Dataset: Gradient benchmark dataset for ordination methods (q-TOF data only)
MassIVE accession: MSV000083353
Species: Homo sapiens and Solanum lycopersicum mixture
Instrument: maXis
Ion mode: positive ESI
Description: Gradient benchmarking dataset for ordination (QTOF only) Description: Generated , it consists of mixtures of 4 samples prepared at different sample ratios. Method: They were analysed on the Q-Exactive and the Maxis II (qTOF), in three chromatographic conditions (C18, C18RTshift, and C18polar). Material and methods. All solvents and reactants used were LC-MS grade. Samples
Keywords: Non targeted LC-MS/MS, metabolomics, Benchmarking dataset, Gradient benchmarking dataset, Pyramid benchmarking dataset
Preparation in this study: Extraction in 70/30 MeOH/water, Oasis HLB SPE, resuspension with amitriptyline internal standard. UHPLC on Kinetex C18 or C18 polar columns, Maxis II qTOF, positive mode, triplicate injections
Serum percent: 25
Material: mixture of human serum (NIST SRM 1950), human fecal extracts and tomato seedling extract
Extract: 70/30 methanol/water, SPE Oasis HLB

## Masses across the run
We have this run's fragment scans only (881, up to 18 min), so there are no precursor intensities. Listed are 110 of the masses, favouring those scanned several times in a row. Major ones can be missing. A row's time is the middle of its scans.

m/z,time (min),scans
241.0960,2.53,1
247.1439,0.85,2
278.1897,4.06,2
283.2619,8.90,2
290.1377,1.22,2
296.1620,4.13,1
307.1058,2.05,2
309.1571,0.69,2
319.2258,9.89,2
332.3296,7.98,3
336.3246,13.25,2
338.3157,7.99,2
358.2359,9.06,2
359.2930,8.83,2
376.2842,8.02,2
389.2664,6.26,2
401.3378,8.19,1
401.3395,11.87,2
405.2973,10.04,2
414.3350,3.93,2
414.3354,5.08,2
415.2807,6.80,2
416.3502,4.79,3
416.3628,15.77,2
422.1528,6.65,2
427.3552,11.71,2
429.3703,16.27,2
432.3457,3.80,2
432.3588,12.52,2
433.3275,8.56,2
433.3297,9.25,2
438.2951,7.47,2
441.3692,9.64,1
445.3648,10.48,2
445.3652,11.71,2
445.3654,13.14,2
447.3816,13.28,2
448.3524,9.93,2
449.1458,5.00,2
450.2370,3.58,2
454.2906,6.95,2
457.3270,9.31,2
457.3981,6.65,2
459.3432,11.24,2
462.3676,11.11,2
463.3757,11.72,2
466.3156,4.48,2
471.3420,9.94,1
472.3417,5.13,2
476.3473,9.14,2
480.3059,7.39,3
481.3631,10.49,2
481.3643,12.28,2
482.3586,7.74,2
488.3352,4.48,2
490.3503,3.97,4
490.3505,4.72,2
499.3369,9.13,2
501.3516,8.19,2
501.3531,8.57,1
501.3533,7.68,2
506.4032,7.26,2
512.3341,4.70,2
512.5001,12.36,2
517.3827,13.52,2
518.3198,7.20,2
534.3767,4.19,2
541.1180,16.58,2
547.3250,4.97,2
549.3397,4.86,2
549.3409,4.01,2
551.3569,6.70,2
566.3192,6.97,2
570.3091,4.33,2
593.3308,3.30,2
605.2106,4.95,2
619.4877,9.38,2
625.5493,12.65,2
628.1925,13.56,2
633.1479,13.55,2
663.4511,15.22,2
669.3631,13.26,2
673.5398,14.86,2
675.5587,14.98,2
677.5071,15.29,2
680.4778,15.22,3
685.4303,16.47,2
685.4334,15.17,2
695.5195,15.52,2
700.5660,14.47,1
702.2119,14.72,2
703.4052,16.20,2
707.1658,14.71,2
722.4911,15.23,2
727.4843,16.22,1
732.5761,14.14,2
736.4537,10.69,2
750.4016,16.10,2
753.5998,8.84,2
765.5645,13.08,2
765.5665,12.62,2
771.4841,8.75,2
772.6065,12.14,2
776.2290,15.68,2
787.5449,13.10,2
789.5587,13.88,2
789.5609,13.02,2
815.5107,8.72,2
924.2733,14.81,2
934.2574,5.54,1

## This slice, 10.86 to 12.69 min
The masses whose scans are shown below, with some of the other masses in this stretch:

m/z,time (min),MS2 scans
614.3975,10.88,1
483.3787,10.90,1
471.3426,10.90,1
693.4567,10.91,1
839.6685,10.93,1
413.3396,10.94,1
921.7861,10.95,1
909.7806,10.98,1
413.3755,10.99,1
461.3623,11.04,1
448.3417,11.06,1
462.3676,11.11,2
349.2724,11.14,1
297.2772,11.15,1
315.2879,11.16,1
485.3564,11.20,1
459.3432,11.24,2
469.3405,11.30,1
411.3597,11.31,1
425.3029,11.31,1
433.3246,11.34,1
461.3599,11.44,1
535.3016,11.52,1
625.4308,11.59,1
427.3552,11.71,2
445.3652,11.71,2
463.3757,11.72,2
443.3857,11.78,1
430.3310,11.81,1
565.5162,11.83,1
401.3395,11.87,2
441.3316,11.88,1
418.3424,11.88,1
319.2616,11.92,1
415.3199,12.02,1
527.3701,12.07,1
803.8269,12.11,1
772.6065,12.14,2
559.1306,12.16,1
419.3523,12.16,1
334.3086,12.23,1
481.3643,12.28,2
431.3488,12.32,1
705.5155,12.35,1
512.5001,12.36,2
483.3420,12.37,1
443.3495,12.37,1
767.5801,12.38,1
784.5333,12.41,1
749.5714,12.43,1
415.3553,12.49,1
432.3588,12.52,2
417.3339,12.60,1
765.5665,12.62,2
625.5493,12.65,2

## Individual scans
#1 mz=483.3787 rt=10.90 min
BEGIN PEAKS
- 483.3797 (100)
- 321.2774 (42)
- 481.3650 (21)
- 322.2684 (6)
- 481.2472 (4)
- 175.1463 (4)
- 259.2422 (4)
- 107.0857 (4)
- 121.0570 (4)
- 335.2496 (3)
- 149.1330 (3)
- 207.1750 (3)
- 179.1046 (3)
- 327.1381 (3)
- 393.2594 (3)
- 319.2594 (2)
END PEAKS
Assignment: By mass alone: 149.1330 C11H17+, 107.0857 C8H11+. Candidate ion formulas, none certain: C30H52NaO3+, score 0.09. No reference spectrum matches.

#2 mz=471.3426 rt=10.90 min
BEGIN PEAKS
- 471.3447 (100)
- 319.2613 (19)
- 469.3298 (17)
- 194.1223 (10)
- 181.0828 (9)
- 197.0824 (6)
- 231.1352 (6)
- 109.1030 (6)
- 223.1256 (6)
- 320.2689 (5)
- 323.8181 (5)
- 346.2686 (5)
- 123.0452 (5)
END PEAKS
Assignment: Ion formula probably C28H48NaO4+.

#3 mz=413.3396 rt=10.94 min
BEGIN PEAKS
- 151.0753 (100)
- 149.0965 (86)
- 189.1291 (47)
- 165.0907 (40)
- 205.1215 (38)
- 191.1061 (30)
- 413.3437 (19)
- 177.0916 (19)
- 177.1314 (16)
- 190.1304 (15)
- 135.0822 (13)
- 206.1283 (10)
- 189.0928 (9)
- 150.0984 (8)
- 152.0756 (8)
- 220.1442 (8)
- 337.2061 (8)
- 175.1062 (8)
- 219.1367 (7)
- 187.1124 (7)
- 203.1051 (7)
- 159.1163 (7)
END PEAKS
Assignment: Ion formula probably C28H45O2+. The call may need more than this one scan.
Peaks: 149.0965 C10H13O+; 151.0753 C9H11O2+; 159.1163 C12H15+; 165.0907 C10H13O2+; 177.0916 C11H13O2+; 187.1124 C13H15O+; 191.1061 C12H15O2+; 205.1215 C13H17O2+; 219.1367 C14H19O2+; 413.3437 C28H45O2+ (precursor)
Ranked candidates for C28H44O2 [M+H]+: 19% CC(C)=CCCC(C)CCCC(C)=CCCC1(C)CCc2cc(O)c(C)c(C)c2O1; 11% CC(=CCCC1(C)CCc2c(C)c(O)cc(C)c2O1)CCC=C(C)CCCC(C)C; 70% other

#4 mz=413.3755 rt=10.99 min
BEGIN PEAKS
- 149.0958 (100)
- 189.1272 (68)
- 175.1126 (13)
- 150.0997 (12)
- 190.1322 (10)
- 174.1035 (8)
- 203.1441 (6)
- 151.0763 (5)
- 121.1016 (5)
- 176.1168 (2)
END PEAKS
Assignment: Tentatively alpha-Tocopherol, Cc1c(C)c2c(c(C)c1O)CCC(C)(CCCC(C)CCCC(C)CCCC(C)C)O2 or a related isomer (C29H50O2, [M+H-H2O]+).
Peaks: 121.1016 C9H13+; 149.0958 C10H13O+; 189.1272 C13H17O+

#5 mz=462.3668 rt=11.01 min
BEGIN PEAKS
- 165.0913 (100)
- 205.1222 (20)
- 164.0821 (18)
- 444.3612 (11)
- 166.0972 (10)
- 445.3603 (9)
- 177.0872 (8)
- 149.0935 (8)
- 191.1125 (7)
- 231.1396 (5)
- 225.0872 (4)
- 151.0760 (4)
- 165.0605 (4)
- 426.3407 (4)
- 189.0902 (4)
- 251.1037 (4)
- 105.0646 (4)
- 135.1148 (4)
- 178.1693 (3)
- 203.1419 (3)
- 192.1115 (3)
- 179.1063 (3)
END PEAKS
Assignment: By mass alone: 165.0913 C10H13O2+. Candidate ion formulas, none certain: C27H48N3O3+, score 0.26. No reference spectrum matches.

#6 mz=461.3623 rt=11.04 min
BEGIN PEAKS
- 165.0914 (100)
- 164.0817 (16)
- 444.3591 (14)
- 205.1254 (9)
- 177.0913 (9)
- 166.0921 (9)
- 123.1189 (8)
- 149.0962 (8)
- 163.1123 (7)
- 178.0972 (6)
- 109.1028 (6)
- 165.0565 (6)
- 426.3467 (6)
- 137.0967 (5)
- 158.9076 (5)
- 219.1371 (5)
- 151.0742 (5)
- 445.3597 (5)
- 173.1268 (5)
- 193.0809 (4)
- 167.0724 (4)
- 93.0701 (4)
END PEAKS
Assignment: Ion C29H49O4+, likely [M+H]+ of C29H48O4; structure open. Class: Prenol lipids. This scan alone may not settle the call.
Peaks: 93.0701 C7H9+; 137.0967 C9H13O+; 149.0962 C10H13O+; 151.0742 C9H11O2+; 163.1123 C11H15O+; 165.0914 C10H13O2+; 177.0913 C11H13O2+; 219.1371 C14H19O2+; 444.3591 C29H48O3+•
Ranked candidates for C29H48O4 [M+H]+: 13% 13'-carboxy-alpha-tocopherol, Cc1c(C)c2c(c(C)c1O)CCC(C)(CCCC(C)CCCC(C)CCCC(C)C(=O)O)O2; 3% Cc1c(O)cc2c(c1C)OC(C)(CCCC(C)C(CCC(C)CCCC(C)C)C(=O)O)CC2; 84% other

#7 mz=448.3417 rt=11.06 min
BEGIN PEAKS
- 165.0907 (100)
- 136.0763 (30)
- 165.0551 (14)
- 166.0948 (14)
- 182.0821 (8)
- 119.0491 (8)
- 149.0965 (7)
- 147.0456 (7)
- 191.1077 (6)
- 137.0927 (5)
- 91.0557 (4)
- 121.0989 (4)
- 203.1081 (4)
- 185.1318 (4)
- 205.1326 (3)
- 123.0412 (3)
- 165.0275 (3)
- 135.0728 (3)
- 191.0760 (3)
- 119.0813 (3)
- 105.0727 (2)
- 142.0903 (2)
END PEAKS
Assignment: Ion formula probably C27H46NO4+. This scan alone may not settle the call.
Peaks: 119.0491 C8H7O+; 136.0763 C8H10NO+; 149.0965 C10H13O+; 165.0551 C9H9O3+; 165.0907 C10H13O2+

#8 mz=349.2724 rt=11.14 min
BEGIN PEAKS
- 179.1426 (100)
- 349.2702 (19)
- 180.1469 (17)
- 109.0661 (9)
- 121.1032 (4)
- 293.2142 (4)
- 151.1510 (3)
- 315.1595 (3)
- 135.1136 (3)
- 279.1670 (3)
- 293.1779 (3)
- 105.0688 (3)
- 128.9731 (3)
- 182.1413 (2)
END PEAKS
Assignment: Ion formula probably C22H37O3+. This scan alone may not settle the call.
Peaks: 179.1426 C12H19O+; 349.2702 C22H37O3+ (precursor)
Ranked candidates: 12% CCCC=Cc1oc(CCCCCCCCCCC(=O)O)c(C)c1C as [M+H]+; 10% 12,15-Epoxy-13,14-dimethyleicosa-10,12,14-trienoic acid, CCCCCc1oc(C=CCCCCCCCCC(=O)O)c(C)c1C as [M+H]+; 3% Amphidinin A, C=C(C)CC=CC1OC(C)(CC(=C)C(C)CC(O)CC(O)CO)CC1C as [M+H-H2O]+; 75% other

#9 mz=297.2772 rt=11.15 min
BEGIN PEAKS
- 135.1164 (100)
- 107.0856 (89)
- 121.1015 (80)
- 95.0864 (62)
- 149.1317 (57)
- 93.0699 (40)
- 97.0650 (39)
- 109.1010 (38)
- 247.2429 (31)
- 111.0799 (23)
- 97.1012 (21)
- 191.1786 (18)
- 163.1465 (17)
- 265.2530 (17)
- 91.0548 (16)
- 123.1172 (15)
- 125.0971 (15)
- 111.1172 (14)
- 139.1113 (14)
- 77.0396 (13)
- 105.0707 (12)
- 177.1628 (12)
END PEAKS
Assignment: Ion C19H37O2+, likely [M+H]+ of C19H36O2; structure open.
Peaks: 91.0548 C7H7+; 93.0699 C7H9+; 97.0650 C6H9O+; 97.1012 C7H13+; 105.0707 C8H9+; 107.0856 C8H11+; 109.1010 C8H13+; 111.0799 C7H11O+; 111.1172 C8H15+; 121.1015 C9H13+; 123.1172 C9H15+; 135.1164 C10H15+; 139.1113 C9H15O+; 149.1317 C11H17+; 247.2429 C18H31+; 265.2530 C18H33O+ (loss of CH4O)

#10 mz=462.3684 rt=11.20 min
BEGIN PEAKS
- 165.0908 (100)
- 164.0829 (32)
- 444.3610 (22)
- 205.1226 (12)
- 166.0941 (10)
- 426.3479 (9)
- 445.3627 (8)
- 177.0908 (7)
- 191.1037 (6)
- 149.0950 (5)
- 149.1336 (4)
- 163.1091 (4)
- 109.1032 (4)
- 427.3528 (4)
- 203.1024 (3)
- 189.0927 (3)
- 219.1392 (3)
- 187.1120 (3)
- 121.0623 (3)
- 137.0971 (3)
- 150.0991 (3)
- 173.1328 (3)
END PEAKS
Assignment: Candidate ion formulas, none certain: C25H53NO4P+, score 0.81; C27H48N3O3+, score 0.17. If right, neutral C25H52NO4P, [M+H]+. Assuming C25H53NO4P+: fragment formulas: 444.3610 C25H51NO3P+, 149.0950 C10H13O+. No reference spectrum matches.

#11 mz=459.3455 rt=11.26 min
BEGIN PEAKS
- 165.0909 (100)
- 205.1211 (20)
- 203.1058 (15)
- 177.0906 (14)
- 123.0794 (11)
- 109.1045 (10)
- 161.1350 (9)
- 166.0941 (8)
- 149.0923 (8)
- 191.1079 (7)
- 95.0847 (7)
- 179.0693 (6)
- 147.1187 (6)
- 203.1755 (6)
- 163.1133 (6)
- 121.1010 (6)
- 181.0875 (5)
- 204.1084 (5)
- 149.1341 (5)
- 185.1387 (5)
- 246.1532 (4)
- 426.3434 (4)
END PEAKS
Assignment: Ion formula probably C29H47O4+. The call may need more than this one scan.
Peaks: 95.0847 C7H11+; 121.1010 C9H13+; 123.0794 C8H11O+; 165.0909 C10H13O2+; 177.0906 C11H13O2+; 179.0693 C10H11O3+; 203.1058 C13H15O2+; 205.1211 C13H17O2+

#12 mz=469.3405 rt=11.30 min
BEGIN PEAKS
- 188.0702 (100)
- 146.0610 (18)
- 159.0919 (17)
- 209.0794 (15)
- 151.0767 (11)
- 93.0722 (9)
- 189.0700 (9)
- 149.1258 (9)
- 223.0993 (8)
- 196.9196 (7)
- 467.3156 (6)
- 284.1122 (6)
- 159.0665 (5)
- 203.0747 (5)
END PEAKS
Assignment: Probably FA 18:1 amide of tryptophan, C29H44N2O3, as [M+H]+.
Peaks: 159.0919 C10H11N2+; 188.0702 C11H10NO2+; 189.0700 C15H9+

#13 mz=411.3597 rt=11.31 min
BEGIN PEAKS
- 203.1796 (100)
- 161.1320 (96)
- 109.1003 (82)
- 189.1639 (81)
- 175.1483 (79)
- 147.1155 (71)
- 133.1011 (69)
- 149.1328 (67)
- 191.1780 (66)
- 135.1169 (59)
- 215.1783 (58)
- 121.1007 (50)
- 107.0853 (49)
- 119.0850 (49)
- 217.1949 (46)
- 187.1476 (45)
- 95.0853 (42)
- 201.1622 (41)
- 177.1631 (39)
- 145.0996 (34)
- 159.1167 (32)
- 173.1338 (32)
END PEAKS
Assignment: Level 3: related to the [M+H-2H2O]+ ion of 5beta-Cholestane-3alpha,7alpha,26-triol, CC(CO)CCCC(C)C1CCC2C3C(O)CC4CC(O)CCC4(C)C3CCC12C, with +C2H2 (+26.0157 Da). 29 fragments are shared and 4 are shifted. That gives C29H47O+. Probably C2H2 more (two carbons and a double bond); the site is not known. Treat the relationship as a lead only.
Peaks: 95.0853 C7H11+; 107.0853 C8H11+; 109.1003 C8H13+; 119.0850 C9H11+; 121.1007 C9H13+; 133.1011 C10H13+; 135.1169 C10H15+; 149.1328 C11H17+; 159.1167 C12H15+; 161.1320 C12H17+; 175.1483 C13H19+; 177.1631 C13H21+; 187.1476 C14H19+; 189.1639 C14H21+; 203.1796 C15H23+; 215.1783 C16H23+; 217.1949 C16H25+

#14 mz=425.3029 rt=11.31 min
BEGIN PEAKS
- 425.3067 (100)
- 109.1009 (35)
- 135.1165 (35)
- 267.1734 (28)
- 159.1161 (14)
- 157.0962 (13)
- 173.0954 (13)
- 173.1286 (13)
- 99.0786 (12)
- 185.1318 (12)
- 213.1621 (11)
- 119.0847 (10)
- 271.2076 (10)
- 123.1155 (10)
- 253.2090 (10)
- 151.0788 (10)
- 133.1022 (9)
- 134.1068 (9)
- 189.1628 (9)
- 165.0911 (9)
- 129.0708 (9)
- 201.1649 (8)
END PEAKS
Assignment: Ion formula probably C28H41O3+.

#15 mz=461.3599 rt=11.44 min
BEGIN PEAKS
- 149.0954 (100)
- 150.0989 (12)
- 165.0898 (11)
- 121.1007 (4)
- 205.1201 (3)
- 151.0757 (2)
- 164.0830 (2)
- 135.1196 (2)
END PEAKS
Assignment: Composition C29H49O4+; not identified further.
Peaks: 149.0954 C10H13O+

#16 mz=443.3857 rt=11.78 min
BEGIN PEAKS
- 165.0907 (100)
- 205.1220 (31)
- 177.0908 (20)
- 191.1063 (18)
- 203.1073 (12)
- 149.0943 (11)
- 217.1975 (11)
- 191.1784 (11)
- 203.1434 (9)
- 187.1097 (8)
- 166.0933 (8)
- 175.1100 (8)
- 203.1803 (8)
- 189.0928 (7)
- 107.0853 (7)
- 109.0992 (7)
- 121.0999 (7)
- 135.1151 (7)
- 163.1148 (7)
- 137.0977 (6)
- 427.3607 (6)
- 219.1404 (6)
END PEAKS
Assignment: Composition C30H51O2+; not identified further.
Peaks: 107.0853 C8H11+; 165.0907 C10H13O2+; 177.0908 C11H13O2+; 191.1063 C12H15O2+; 191.1784 C14H23+; 203.1073 C13H15O2+; 203.1434 C14H19O+; 205.1220 C13H17O2+
Ranked candidates for C30H50O2 [M+H]+: 15% CC(=CCCC1(C)CCc2c(C)c(O)c(C)c(C)c2O1)CC(C)CC(C)CCCC(C)C; 3% CC(=CCCC1(C)CCc2c(C)c(O)c(C)c(C)c2O1)CCCC(C)CCCCC(C)C (in silico); 82% other

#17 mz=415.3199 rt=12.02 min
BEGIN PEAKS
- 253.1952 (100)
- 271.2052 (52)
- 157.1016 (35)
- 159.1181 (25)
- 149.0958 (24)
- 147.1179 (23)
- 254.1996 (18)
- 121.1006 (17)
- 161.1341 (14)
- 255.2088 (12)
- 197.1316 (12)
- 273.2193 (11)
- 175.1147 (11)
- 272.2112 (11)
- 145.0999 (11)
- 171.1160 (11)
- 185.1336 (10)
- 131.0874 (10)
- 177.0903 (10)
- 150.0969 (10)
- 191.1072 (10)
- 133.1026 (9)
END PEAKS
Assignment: Composition C27H43O3+; not identified further. This scan alone may not settle the call.
Peaks: 121.1006 C9H13+; 149.0958 C10H13O+; 157.1016 C12H13+; 171.1160 C13H15+; 177.0903 C11H13O2+; 191.1072 C12H15O2+; 197.1316 C15H17+; 253.1952 C19H25+; 271.2052 C19H27O+
Ranked candidates: 18% diosgenin, CC1CCC2(OC1)OC1CC3C4CC=C5CC(O)CCC5(C)C4CCC3(C)C1C2C as [M+H]+; 8% Pseudodiosgenin, CC1=C(CCC(C)CO)OC2CC3C4CC=C5CC(O)CCC5(C)C4CCC3(C)C12 as [M+H]+; 6% 3beta-HYDROXYISOALLOSPIROST-9(11)-ENE, CC1CCC2(OC1)OC1CC3C4CCC5CC(O)CCC5(C)C4=CCC3(C)C1C2C as [M+H]+; 4% 5beta-spirostan-1beta,3alpha-diol, CC1CCC2(OC1)OC1CC3C4CCC5CC(O)CC(O)C5(C)C4CCC3(C)C1C2C as [M+H-H2O]+; 64% other

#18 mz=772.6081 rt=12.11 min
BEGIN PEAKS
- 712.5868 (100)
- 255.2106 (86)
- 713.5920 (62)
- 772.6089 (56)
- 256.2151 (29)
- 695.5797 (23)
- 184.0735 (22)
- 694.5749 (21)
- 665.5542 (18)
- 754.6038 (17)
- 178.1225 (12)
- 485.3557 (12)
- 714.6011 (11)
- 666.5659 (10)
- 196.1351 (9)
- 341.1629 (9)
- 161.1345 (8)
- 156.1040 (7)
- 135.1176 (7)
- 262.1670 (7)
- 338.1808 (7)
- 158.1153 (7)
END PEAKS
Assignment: Neutral losses: C2H4O2 to 712.5868. Formula: undetermined. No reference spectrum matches.

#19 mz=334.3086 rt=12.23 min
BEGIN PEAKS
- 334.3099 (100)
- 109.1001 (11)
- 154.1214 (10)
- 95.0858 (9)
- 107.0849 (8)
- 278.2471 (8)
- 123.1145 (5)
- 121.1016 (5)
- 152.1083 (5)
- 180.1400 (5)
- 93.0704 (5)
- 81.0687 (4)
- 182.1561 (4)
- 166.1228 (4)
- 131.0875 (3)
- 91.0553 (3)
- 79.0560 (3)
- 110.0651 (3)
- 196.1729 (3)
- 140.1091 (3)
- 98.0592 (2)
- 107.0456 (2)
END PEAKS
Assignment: Composition C22H40NO+; not identified further.
Peaks: 93.0704 C7H9+; 95.0858 C7H11+; 98.0592 C5H8NO+; 107.0849 C8H11+; 109.1001 C8H13+; 121.1016 C9H13+; 154.1214 C9H16NO+; 166.1228 C10H16NO+; 278.2471 C18H32NO+ (loss of C4H8); 334.3099 C22H40NO+ (precursor)

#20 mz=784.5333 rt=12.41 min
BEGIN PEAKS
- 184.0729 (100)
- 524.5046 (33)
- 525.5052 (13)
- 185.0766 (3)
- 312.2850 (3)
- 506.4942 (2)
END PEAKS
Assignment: Ion C39H79NO12P+, likely [M+H]+ of C39H78NO12P; structure open.
Peaks: 184.0729 C5H15NO4P+; 524.5046 C33H66NO3+

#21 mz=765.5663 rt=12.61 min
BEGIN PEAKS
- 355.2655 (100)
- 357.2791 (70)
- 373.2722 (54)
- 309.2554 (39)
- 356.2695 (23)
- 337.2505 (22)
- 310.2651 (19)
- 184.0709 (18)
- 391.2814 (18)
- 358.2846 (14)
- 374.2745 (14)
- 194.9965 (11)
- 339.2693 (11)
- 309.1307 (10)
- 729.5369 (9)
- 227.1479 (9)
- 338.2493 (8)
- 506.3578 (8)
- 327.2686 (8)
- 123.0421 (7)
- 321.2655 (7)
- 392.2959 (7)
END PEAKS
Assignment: Ion formula probably C48H77O7+.

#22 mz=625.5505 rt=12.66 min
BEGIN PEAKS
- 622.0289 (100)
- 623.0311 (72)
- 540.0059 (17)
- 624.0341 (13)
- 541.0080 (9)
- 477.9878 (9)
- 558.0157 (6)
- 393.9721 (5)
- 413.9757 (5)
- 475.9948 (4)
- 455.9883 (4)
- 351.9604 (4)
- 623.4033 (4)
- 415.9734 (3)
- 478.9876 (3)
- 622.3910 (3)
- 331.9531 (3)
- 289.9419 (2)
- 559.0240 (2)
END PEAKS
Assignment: Composition C37H73N2O5+; not identified further. Some main peaks are unassigned, so the spectrum may be mixed.

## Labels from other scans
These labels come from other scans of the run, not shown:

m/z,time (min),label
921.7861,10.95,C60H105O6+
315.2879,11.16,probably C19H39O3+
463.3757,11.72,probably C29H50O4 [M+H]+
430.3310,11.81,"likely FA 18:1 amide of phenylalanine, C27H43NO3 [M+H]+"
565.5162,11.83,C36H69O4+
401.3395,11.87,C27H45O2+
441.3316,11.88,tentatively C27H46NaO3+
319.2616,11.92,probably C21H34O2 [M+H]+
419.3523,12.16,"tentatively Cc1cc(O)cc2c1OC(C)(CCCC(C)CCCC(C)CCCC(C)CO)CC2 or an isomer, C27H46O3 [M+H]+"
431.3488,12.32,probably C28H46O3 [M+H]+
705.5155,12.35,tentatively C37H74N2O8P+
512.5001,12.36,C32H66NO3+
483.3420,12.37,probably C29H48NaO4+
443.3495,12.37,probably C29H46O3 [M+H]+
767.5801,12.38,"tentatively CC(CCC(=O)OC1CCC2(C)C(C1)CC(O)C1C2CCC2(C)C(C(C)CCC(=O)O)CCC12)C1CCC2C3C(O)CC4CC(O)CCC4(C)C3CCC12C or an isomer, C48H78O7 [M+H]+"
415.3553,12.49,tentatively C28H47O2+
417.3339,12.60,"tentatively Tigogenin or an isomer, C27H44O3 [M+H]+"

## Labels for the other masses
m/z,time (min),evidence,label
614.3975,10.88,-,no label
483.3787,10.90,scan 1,no label
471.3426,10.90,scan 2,tentatively C28H48NaO4+
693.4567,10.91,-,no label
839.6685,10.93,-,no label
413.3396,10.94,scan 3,tentatively C28H45O2+
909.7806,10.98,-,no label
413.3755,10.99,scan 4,"tentatively alpha-Tocopherol or an isomer, C29H50O2 [M+H-H2O]+"
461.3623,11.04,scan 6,probably C29H48O4 [M+H]+
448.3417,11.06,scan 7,tentatively C27H46NO4+
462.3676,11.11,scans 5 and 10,no label
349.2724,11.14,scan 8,tentatively C22H37O3+
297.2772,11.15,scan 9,probably C19H36O2 [M+H]+
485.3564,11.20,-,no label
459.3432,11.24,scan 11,tentatively C29H47O4+
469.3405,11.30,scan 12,"likely FA 18:1 amide of tryptophan, C29H44N2O3 [M+H]+"
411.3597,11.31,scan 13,C29H47O+
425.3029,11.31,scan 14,tentatively C28H41O3+
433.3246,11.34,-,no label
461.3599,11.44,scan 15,C29H49O4+
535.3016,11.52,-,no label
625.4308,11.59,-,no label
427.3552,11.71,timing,probably [M+H-2H2O]+ of the molecule that gives 463.3757 (C29H50O4)
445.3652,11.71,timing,probably [M+H-H2O]+ of the molecule that gives 463.3757 (C29H50O4)
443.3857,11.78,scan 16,C30H51O2+
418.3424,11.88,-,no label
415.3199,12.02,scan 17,probably C27H43O3+
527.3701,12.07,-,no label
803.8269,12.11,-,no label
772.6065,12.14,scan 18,no label
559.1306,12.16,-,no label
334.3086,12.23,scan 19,C22H40NO+
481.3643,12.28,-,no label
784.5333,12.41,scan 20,probably C39H78NO12P [M+H]+
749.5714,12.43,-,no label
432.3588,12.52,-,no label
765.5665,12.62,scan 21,tentatively C48H77O7+
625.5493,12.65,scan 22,probably C37H73N2O5+ (the spectrum may be mixed)

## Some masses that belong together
- At 11.72 min, 3 masses probably come from one molecule, C29H50O4: 463.3757 [M+H]+, 445.3652 [M+H-H2O]+ and 427.3552 [M+H-2H2O]+.